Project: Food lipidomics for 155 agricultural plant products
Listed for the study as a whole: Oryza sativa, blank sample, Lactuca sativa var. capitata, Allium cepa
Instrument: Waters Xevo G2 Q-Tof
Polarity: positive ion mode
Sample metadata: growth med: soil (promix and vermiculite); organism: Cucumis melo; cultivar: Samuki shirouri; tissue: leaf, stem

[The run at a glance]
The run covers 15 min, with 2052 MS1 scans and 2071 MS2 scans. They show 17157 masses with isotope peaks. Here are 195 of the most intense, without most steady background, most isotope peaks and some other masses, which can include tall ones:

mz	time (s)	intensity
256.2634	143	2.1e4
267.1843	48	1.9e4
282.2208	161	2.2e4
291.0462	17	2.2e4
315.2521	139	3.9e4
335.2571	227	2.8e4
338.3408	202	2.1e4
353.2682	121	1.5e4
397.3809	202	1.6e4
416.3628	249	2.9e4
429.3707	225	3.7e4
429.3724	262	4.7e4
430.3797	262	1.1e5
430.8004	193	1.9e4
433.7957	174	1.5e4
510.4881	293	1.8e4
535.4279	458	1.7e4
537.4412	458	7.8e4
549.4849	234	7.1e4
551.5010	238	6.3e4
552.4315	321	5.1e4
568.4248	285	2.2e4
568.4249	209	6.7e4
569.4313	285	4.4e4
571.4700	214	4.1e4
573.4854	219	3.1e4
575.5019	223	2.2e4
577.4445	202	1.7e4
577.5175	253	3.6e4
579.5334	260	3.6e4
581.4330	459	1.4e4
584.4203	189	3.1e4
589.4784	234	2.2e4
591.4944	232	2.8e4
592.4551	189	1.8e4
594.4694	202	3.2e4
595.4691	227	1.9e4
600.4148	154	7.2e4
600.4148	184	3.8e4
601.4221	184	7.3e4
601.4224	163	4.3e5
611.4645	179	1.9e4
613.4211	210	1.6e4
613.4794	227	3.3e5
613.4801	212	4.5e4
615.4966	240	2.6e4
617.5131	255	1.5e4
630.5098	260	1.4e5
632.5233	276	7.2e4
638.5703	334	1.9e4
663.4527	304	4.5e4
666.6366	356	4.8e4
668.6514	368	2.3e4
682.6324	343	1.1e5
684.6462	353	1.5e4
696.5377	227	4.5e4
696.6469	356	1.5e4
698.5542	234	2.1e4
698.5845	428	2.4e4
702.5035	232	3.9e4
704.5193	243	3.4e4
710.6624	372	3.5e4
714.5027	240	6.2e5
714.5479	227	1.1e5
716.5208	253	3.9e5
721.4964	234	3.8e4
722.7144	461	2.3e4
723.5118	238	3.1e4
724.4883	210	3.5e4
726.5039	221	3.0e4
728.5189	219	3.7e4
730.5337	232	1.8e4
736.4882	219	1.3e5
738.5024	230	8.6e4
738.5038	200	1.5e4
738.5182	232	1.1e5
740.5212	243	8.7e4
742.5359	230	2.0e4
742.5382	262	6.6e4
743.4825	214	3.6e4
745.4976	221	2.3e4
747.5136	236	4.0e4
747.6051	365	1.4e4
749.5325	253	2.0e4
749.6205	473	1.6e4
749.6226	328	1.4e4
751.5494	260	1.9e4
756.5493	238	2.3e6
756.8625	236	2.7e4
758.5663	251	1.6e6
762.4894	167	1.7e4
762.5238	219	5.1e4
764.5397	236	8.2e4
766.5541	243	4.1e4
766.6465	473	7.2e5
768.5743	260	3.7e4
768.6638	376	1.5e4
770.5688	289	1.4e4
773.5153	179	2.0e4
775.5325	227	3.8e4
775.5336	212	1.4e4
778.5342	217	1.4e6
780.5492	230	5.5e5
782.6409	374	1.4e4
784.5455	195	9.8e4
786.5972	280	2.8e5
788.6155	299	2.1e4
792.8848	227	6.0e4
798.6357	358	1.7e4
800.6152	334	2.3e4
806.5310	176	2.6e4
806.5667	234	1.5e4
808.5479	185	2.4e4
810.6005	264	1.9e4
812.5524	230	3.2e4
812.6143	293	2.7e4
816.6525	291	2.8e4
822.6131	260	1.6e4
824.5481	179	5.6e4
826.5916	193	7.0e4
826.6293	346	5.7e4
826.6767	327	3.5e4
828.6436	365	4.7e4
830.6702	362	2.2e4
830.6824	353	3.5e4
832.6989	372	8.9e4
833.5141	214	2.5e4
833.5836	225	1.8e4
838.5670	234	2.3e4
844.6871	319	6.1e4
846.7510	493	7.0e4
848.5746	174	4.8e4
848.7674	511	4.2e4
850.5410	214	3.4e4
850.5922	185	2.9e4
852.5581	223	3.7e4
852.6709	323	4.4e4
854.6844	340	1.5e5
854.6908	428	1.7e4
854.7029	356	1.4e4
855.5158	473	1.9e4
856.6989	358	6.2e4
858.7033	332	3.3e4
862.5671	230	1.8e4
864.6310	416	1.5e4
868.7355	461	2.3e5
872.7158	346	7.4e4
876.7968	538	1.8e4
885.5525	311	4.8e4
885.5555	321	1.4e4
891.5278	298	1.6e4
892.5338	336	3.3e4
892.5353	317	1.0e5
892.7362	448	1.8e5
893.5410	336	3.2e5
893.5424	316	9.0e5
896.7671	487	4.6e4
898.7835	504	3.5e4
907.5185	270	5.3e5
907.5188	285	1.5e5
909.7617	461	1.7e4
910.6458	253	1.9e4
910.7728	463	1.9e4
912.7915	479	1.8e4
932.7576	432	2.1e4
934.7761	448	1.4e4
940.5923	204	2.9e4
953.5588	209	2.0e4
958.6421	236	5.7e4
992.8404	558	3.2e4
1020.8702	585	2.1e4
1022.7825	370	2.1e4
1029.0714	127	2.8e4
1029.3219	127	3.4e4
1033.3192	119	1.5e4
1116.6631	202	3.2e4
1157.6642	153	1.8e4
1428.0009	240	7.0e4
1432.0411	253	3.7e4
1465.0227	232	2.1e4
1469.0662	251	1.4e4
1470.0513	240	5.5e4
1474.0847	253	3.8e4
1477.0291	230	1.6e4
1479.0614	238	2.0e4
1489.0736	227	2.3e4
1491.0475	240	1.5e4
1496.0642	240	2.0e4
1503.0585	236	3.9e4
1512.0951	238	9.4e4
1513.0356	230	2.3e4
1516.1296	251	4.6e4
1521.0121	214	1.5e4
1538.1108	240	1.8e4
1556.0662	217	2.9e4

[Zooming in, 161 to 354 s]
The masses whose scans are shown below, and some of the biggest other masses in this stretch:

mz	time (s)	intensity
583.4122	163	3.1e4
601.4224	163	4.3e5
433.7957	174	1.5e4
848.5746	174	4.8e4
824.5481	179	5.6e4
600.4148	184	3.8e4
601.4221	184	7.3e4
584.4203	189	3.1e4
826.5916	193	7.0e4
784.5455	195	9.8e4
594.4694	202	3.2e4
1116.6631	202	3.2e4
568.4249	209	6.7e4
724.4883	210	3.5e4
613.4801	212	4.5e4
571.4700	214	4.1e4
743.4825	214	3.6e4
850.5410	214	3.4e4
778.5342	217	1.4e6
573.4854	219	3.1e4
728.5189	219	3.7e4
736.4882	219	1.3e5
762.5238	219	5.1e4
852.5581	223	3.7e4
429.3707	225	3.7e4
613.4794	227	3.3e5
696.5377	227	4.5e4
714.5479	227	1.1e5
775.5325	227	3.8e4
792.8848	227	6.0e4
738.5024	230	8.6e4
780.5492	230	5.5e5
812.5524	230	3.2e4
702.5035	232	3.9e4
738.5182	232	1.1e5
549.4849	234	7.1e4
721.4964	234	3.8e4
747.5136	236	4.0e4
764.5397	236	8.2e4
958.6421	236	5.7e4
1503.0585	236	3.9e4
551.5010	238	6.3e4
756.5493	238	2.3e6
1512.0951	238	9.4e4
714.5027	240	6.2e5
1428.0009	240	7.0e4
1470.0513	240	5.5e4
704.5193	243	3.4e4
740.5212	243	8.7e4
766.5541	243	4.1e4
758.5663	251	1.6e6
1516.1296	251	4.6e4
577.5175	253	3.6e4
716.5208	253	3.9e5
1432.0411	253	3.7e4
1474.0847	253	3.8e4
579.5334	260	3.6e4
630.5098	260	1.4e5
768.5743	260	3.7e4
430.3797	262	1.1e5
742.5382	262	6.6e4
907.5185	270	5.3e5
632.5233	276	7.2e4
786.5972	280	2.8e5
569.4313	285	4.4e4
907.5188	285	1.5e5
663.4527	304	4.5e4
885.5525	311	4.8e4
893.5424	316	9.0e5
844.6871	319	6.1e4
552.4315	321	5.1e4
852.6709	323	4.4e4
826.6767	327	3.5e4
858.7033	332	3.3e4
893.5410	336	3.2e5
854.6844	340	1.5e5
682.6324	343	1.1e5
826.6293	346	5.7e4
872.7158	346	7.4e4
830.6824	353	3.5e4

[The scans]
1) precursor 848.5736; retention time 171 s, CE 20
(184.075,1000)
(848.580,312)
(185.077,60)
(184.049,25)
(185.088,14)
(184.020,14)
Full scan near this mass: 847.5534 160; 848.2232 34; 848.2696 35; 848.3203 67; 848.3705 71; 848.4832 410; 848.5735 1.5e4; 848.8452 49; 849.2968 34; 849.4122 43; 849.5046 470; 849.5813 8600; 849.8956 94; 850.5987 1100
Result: Likely the lipid PC 40:7;O (C48H82NO9P, [M+H]+).

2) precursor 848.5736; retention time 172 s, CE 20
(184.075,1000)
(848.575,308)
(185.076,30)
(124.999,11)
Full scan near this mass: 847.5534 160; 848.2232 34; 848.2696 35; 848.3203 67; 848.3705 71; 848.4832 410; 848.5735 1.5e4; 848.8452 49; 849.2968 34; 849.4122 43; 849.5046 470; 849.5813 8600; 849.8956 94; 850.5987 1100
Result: Likely the lipid PC 40:7;O (C48H82NO9P, [M+H]+).

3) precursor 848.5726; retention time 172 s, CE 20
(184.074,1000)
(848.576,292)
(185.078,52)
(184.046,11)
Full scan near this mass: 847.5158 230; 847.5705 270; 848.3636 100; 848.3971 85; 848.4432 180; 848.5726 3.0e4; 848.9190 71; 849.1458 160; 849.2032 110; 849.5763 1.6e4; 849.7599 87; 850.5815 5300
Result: Likely the lipid PC 40:7;O (C48H82NO9P, [M+H]+).

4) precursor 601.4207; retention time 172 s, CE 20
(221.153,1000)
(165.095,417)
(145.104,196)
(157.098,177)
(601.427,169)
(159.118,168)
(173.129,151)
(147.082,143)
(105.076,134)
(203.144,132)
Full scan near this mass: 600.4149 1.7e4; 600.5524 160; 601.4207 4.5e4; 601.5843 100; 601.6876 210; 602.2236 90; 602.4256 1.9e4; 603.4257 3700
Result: The ion is C40H57O4+. A better scan would help confirm this.
Assigned peaks: 147.082 C10H11O+; 159.118 C12H15+; 203.144 C14H19O+; 221.153 C14H21O2+; 601.427 precursor

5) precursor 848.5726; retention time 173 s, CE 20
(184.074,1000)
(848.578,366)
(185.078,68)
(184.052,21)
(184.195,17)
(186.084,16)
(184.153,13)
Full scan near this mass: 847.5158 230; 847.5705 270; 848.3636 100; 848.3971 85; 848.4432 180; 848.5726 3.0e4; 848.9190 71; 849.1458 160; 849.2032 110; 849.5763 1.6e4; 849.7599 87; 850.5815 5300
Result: Likely the lipid PC 40:7;O (C48H82NO9P, [M+H]+). A better scan would help confirm this.

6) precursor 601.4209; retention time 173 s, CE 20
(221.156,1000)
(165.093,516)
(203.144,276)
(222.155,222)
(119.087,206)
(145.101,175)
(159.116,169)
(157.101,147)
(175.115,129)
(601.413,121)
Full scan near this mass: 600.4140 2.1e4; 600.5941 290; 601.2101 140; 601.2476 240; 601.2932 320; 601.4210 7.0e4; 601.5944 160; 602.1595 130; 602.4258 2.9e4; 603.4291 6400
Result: Tentative composition C40H57O4+.
Assigned peaks: 119.087 C9H11+; 145.101 C11H13+; 157.101 C12H13+; 159.116 C12H15+; 203.144 C14H19O+; 221.156 C14H21O2+

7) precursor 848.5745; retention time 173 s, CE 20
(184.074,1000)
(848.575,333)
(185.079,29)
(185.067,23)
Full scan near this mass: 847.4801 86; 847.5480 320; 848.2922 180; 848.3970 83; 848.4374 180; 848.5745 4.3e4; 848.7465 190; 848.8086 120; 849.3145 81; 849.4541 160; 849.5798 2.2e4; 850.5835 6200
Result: Likely the lipid PC 40:7;O (C48H82NO9P, [M+H]+). A better scan would help confirm this.

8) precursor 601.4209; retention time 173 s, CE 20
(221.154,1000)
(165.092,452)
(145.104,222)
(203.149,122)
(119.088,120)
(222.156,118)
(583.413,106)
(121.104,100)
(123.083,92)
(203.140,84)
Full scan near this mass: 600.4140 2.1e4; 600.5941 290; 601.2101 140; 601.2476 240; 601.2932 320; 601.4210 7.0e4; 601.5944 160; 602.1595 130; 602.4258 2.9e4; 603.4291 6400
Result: The ion is C40H57O4+. Class: Prenol lipids. A better scan would help confirm this.
Assigned peaks: 165.092 C10H13O2+; 221.154 C14H21O2+; 583.413 C40H55O3+

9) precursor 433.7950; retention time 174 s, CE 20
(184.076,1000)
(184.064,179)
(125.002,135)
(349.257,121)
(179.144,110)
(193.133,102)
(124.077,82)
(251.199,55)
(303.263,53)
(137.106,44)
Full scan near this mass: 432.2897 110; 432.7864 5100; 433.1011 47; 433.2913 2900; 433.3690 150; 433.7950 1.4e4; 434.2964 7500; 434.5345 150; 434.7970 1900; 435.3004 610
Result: Reads as multiply charged ion. This ion alone may not settle the call.

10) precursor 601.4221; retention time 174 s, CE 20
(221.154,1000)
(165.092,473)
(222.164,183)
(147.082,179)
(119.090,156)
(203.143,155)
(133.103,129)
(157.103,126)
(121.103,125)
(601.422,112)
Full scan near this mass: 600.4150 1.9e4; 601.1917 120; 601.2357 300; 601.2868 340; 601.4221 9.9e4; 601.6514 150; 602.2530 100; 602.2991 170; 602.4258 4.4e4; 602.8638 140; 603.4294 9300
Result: Tentative composition C40H57O4+.
Assigned peaks: 147.082 C10H11O+; 157.103 C12H13+; 165.092 C10H13O2+; 203.143 C14H19O+; 221.154 C14H21O2+; 601.422 precursor

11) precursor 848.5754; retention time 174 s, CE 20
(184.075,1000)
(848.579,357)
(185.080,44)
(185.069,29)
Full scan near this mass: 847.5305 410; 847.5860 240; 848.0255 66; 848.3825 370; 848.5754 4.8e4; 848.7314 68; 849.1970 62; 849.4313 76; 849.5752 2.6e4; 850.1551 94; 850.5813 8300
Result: Likely the lipid PC 40:7;O (C48H82NO9P, [M+H]+). A better scan would help confirm this.

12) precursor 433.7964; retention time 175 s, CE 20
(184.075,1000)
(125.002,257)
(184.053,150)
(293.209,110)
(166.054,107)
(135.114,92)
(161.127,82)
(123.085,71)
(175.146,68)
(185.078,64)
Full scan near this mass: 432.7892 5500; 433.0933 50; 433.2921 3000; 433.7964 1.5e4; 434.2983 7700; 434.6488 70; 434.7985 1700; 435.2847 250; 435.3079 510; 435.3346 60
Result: Reads as multiply charged ion. This ion alone may not settle the call.

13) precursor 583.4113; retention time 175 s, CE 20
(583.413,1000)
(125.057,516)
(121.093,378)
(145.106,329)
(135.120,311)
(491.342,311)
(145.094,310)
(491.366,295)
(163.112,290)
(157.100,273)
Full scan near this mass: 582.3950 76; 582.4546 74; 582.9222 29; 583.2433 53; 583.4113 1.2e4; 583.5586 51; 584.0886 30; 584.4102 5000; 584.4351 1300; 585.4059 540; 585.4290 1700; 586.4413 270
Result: Elutes with scan 8, which has this ion among its fragments, so it may be a piece broken off in the ion source. Without that clue: Tentative composition C40H55O3+. A better scan would help confirm this. Much of the strong signal is not assigned to this ion.

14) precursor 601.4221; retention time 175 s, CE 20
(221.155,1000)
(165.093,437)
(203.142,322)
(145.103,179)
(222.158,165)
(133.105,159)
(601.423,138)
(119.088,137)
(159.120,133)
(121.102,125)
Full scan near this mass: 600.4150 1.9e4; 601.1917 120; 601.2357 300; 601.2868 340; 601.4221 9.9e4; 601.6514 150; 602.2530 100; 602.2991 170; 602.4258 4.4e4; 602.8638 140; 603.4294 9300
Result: The ion is C40H57O4+. A better scan would help confirm this.
Assigned peaks: 145.103 C11H13+; 203.142 C14H19O+; 221.155 C14H21O2+; 601.423 precursor

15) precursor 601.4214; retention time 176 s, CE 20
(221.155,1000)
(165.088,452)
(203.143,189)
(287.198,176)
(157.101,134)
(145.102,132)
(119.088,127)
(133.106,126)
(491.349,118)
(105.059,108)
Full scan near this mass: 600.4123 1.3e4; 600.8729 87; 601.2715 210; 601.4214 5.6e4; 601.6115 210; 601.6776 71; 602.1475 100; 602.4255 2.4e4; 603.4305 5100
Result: The ion is C40H57O4+. Class: Prenol lipids.
Assigned peaks: 145.102 C11H13+; 157.101 C12H13+; 203.143 C14H19O+; 221.155 C14H21O2+; 287.198 C19H27O2+; 491.349 C33H47O3+

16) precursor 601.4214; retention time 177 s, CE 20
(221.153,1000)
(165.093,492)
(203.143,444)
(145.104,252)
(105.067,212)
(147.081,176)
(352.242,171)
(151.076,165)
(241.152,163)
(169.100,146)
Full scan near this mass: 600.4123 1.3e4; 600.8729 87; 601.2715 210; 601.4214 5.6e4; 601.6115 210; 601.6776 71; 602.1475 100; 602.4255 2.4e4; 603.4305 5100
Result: The ion is C40H57O4+. Class: Prenol lipids.
Assigned peaks: 147.081 C10H11O+; 151.076 C9H11O2+; 165.093 C10H13O2+; 169.100 C13H13+; 203.143 C14H19O+; 221.153 C14H21O2+

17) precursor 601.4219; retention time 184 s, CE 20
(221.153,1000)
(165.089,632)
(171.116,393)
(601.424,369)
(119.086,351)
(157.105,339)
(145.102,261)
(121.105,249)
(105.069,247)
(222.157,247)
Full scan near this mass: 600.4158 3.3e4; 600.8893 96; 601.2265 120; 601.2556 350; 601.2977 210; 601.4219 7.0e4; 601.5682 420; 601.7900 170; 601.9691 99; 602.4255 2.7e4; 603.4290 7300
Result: The ion is C40H57O4+.
Assigned peaks: 105.069 C8H9+; 119.086 C9H11+; 145.102 C11H13+; 165.089 C10H13O2+; 171.116 C13H15+; 221.153 C14H21O2+; 601.424 precursor

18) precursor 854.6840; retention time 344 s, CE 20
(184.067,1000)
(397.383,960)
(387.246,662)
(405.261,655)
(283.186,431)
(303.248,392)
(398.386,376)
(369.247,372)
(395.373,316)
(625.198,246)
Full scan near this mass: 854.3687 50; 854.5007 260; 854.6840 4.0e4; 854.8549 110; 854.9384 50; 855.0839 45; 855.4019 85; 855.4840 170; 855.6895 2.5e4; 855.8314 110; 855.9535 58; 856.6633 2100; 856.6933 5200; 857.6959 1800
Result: The ion is C53H92NO7+. A better scan would help confirm this.
Assigned peaks: 397.383 C29H49+

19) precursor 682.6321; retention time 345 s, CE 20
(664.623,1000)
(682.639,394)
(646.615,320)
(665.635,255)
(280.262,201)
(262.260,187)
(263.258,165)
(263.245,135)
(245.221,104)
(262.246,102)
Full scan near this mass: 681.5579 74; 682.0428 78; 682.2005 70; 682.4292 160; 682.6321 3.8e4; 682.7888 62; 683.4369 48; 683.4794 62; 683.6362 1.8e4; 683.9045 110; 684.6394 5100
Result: C42H84NO5+; most likely C42H83NO5 as [M+H]+. No structure assigned.
Assigned peaks: 280.262 C18H34NO+; 646.615 C42H80NO3+; 664.623 C42H82NO4+; 682.639 precursor

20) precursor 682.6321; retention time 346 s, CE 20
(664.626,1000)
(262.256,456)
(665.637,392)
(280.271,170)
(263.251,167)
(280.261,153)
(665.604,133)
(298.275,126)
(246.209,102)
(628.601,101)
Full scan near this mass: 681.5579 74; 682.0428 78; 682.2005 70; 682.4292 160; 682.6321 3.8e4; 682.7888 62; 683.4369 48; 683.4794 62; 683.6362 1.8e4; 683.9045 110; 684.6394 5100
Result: Tentative composition C42H84NO5+. Class: Sphingolipids.
Assigned peaks: 246.209 C13H28NO3+; 280.261 C18H34NO+; 298.275 C18H36NO2+; 628.601 C42H78NO2+; 664.626 C42H82NO4+; 665.604 C42H81O5+

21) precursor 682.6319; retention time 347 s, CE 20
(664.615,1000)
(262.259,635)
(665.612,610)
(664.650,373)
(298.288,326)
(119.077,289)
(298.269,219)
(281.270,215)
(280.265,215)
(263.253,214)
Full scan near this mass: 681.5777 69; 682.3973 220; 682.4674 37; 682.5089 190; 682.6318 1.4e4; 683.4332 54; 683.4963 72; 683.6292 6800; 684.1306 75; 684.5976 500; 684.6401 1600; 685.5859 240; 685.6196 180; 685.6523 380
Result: Tentative composition C42H84NO5+.

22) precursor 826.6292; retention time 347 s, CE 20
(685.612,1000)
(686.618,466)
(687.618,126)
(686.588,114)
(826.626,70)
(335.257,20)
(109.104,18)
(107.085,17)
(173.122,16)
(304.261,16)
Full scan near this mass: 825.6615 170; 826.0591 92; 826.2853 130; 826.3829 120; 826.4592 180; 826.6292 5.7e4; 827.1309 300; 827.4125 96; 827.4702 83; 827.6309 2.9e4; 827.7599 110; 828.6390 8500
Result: phosphatidylethanolamine; PE 42:3; C47H88NO8P; [M+H]+. Only the total of carbons and double bonds is known.
Assigned peaks: 685.612 C45H81O4+; 686.618 C41H85NO4P+; 826.626 precursor

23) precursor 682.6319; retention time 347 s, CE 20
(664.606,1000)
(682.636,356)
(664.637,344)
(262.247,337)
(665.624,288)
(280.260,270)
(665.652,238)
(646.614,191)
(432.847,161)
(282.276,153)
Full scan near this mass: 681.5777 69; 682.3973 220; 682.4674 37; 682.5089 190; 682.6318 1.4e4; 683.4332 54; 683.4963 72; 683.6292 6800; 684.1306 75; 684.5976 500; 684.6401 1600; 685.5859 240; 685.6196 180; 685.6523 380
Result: Tentative composition C42H84NO5+. Much of the strong signal is not assigned to this ion.

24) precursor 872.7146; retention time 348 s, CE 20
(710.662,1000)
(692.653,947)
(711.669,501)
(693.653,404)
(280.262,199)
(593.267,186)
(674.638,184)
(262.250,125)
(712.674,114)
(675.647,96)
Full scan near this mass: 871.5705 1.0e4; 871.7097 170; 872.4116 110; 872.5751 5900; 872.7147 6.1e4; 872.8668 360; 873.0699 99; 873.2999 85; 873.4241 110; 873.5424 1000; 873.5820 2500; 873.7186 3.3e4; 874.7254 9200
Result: C50H98NO10+; most likely C50H97NO10 as [M+H]+. No structure assigned. Class: Sphingolipids.
Assigned peaks: 280.262 C18H34NO+; 674.638 C44H84NO3+; 675.647 C48H83O+; 692.653 C44H86NO4+; 693.653 C48H85O2+; 710.662 C44H88NO5+; 711.669 C48H87O3+

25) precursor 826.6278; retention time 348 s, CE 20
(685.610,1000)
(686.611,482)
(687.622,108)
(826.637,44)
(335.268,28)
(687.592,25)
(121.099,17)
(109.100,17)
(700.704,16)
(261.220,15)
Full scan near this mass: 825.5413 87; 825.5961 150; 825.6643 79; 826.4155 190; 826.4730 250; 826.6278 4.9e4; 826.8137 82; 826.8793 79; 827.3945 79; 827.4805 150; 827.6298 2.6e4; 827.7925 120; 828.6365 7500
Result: [M+H]+ of PE 42:3, C47H88NO8P (rule-based lipid annotation). Only the total of carbons and double bonds is known.
Assigned peaks: 685.610 C45H81O4+; 826.637 precursor

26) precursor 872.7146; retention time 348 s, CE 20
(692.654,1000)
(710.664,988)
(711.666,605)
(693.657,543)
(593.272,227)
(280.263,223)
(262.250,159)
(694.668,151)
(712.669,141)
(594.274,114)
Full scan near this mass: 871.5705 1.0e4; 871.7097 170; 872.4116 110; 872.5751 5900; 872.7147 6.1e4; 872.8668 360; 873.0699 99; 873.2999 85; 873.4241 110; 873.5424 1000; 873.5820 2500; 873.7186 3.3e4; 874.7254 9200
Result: C50H98NO10+; most likely C50H97NO10 as [M+H]+. No structure assigned. Class: Sphingolipids.
Assigned peaks: 262.250 C18H32N+; 280.263 C18H34NO+; 692.654 C44H86NO4+; 693.657 C48H85O2+; 694.668 C44H88NO4+; 710.664 C44H88NO5+; 711.666 C48H87O3+

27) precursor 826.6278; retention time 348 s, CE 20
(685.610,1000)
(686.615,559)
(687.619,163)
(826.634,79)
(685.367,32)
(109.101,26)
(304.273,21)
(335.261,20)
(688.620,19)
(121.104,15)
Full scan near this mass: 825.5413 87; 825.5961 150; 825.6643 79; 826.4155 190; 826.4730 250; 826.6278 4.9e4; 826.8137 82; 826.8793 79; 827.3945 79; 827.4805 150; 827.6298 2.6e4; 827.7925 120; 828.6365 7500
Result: Level 3: PE 42:3 | C47H88NO8P | [M+H]+.
Assigned peaks: 685.610 C45H81O4+; 826.634 precursor

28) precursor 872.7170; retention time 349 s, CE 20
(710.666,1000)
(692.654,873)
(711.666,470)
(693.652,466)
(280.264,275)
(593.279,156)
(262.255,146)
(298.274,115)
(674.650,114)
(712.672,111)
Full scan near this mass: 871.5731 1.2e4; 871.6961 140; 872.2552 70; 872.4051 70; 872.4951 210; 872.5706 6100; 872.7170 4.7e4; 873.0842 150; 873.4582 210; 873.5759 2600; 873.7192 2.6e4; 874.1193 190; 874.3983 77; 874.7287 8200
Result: C50H98NO10+; most likely C50H97NO10 as [M+H]+. No structure assigned. Class: Sphingolipids.
Assigned peaks: 262.255 C18H32N+; 280.264 C18H34NO+; 298.274 C18H36NO2+; 674.650 C44H84NO3+; 692.654 C44H86NO4+; 693.652 C48H85O2+; 710.666 C44H88NO5+; 711.666 C48H87O3+

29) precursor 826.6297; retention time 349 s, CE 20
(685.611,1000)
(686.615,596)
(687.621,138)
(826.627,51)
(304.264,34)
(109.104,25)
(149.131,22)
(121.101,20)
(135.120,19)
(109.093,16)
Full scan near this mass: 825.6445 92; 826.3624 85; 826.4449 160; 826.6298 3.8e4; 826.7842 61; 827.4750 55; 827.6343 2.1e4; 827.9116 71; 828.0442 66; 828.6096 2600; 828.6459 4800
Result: Level 3: PE 42:3 | C47H88NO8P | [M+H]+.
Assigned peaks: 685.611 C45H81O4+; 826.627 precursor

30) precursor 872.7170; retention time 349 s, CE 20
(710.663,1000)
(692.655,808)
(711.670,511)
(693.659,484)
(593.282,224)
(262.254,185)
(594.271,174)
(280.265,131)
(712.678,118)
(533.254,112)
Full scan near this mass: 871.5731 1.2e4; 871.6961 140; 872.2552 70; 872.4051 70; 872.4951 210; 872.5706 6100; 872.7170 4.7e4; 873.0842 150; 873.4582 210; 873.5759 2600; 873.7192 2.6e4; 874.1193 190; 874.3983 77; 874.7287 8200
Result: C50H98NO10+; most likely C50H97NO10 as [M+H]+. No structure assigned.
Assigned peaks: 262.254 C18H32N+; 280.265 C18H34NO+; 692.655 C44H86NO4+; 693.659 C48H85O2+; 710.663 C44H88NO5+; 711.670 C48H87O3+; 712.678 C44H90NO5+

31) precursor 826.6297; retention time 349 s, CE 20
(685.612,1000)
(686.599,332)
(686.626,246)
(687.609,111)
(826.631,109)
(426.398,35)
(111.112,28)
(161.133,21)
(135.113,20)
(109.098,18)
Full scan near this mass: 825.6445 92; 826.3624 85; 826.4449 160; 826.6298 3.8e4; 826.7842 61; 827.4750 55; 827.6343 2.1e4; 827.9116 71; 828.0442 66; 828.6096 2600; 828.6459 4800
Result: Lipid: PE 42:3 (C47H88NO8P, [M+H]+).
Assigned peaks: 685.612 C45H81O4+; 826.631 precursor

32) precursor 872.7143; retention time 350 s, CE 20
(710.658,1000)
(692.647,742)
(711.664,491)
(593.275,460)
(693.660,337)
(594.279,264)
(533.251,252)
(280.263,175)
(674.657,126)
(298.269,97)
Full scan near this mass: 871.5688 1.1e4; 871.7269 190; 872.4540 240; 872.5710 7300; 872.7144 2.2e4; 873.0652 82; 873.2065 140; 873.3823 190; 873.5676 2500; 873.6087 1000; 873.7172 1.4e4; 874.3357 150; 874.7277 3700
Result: C50H98NO10+; most likely C50H97NO10 as [M+H]+. No structure assigned. Class: Sphingolipids. A better scan would help confirm this.
Assigned peaks: 280.263 C18H34NO+; 674.657 C48H84N+; 693.660 C48H85O2+

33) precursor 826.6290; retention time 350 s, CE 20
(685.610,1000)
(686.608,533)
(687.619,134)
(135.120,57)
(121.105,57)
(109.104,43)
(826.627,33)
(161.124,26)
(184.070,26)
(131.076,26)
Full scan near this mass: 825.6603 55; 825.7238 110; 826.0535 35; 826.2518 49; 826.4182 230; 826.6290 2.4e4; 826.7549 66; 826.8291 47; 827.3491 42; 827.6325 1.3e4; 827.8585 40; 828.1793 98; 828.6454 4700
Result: Lipid: PE 42:3 (C47H88NO8P, [M+H]+).
Assigned peaks: 685.610 C45H81O4+; 686.608 C44H80NO4+; 826.627 precursor

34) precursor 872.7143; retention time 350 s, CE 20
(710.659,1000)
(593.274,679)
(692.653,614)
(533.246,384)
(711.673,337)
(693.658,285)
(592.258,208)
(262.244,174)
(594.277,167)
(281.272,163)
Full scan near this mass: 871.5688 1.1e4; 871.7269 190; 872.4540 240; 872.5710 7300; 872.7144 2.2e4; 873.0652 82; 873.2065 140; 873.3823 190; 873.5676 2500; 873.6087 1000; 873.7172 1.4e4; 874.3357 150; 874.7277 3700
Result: C50H98NO10+; most likely C50H97NO10 as [M+H]+. No structure assigned.
Assigned peaks: 692.653 C44H86NO4+

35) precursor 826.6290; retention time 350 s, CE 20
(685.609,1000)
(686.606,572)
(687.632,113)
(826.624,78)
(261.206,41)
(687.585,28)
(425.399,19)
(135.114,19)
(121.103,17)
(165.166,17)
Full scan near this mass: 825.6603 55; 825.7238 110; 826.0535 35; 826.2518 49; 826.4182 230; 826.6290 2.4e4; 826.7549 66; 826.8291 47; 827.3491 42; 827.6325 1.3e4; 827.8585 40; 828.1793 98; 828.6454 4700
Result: phosphatidylethanolamine; PE 42:3; C47H88NO8P; [M+H]+.
Assigned peaks: 261.206 C14H29O4+; 687.632 C45H83O4+; 826.624 precursor

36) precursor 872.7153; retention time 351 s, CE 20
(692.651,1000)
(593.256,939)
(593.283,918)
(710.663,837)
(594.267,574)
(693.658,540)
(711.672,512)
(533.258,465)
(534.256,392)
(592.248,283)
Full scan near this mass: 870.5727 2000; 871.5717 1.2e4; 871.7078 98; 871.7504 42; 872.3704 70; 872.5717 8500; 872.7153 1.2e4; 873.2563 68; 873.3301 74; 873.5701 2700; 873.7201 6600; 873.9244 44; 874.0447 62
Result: The ion is C50H98NO10+. A better scan would help confirm this.

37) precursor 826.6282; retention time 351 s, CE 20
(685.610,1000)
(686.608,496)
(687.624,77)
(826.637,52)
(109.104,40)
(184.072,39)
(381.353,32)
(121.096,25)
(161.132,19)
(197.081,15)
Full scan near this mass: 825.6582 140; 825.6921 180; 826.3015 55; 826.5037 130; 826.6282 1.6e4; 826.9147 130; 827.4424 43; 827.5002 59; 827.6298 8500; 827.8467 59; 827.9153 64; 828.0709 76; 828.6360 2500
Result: phosphatidylethanolamine; PE 42:3; C47H88NO8P; [M+H]+.
Assigned peaks: 685.610 C45H81O4+; 686.608 C44H80NO4+; 826.637 precursor

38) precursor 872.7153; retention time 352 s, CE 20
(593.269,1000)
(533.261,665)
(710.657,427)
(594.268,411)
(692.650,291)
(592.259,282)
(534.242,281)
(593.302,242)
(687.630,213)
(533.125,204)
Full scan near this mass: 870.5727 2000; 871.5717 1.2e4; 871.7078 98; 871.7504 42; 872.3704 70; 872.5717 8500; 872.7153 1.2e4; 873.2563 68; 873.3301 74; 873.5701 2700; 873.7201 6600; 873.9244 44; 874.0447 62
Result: Tentative composition C50H98NO10+.

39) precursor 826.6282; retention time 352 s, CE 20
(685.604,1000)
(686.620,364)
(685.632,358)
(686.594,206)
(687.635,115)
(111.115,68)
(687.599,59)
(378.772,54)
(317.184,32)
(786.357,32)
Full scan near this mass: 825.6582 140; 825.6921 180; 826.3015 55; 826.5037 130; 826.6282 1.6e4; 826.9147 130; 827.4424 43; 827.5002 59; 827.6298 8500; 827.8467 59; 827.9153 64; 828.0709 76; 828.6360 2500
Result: Fragments are those of a phosphatidylethanolamine. Mass fits PE 42:3, C47H88NO8P, as [M+H]+.
Assigned peaks: 686.620 C41H85NO4P+

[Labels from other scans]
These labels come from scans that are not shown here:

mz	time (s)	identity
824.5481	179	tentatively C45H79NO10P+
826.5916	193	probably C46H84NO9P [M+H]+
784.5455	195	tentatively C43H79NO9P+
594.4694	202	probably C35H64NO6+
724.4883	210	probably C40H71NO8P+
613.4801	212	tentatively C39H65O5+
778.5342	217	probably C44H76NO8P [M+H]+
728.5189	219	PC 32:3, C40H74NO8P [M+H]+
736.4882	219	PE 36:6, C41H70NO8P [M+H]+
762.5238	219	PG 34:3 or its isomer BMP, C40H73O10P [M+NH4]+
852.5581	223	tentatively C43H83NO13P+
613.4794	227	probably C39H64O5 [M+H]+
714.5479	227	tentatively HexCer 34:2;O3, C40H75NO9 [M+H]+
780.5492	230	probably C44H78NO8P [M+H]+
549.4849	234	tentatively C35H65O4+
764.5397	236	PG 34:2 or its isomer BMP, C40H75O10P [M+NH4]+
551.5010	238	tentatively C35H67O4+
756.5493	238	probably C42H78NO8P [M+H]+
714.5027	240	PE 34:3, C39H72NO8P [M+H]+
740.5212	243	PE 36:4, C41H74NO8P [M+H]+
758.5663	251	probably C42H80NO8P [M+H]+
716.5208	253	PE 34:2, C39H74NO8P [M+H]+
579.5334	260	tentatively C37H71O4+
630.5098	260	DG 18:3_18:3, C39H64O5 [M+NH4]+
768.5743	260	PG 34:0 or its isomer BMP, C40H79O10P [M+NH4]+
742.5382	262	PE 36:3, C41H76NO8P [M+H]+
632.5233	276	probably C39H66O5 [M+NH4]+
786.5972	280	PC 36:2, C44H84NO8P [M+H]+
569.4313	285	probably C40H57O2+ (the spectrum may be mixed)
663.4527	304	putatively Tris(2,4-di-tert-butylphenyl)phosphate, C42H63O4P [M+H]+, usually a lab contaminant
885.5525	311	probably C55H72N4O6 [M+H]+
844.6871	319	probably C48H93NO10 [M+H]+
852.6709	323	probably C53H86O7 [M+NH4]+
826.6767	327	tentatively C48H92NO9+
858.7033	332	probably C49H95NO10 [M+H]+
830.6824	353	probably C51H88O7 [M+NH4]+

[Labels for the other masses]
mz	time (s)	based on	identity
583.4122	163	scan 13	tentatively C40H55O3+ (the spectrum may be mixed)
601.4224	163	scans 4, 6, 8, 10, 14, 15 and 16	probably C40H57O4+
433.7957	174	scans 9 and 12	probably a multiply charged ion
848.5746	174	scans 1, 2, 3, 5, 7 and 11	likely PC 40:7;O, C48H82NO9P [M+H]+
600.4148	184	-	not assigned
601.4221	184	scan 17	C40H57O4+
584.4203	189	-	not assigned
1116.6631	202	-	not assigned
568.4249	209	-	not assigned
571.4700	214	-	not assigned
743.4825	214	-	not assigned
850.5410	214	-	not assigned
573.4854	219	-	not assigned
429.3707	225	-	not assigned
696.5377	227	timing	probably [M+H-H2O]+ of the molecule that gives 714.5479 (tentatively HexCer 34:2;O3)
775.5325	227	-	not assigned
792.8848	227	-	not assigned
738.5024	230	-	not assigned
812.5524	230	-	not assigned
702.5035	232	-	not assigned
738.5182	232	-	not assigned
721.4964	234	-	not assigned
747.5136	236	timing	probably [M+H]+ of the molecule that gives 764.5397 (PG 34:2 or its isomer BMP)
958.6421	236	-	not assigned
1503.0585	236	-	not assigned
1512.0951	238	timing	probably [2M+H]+ of the molecule that gives 756.5493 (C42H78NO8P)
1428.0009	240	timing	probably [2M+H]+ of the molecule that gives 714.5027 (PE 34:3)
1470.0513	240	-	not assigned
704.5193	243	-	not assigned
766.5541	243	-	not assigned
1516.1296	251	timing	probably [2M+H]+ of the molecule that gives 758.5663 (C42H80NO8P)
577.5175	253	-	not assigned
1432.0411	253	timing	probably [2M+H]+ of the molecule that gives 716.5208 (PE 34:2)
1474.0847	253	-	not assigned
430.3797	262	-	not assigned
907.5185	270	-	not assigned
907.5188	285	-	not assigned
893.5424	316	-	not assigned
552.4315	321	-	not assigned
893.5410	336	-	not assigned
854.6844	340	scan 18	probably C53H92NO7+
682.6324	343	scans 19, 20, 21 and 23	probably C42H83NO5 [M+H]+
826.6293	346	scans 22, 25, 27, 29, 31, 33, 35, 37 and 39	PE 42:3, C47H88NO8P [M+H]+
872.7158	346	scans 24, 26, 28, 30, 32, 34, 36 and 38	probably C50H97NO10 [M+H]+

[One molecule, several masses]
- At 227 s, 2 masses probably come from one molecule, tentatively HexCer 34:2;O3 (C40H75NO9): 714.5479 [M+H]+ and 696.5377 [M+H-H2O]+.
- At 236 s, 2 masses probably come from one molecule, PG 34:2 or its isomer BMP (C40H75O10P): 764.5397 [M+NH4]+ and 747.5136 [M+H]+.
- At 238 s, 2 masses probably come from one molecule, C42H78NO8P: 756.5493 [M+H]+ and 1512.0951 [2M+H]+.
- At 240 s, 2 masses probably come from one molecule, PE 34:3 (C39H72NO8P): 714.5027 [M+H]+ and 1428.0009 [2M+H]+.
- At 251 s, 2 masses probably come from one molecule, C42H80NO8P: 758.5663 [M+H]+ and 1516.1296 [2M+H]+.
- At 253 s, 2 masses probably come from one molecule, PE 34:2 (C39H74NO8P): 716.5208 [M+H]+ and 1432.0411 [2M+H]+.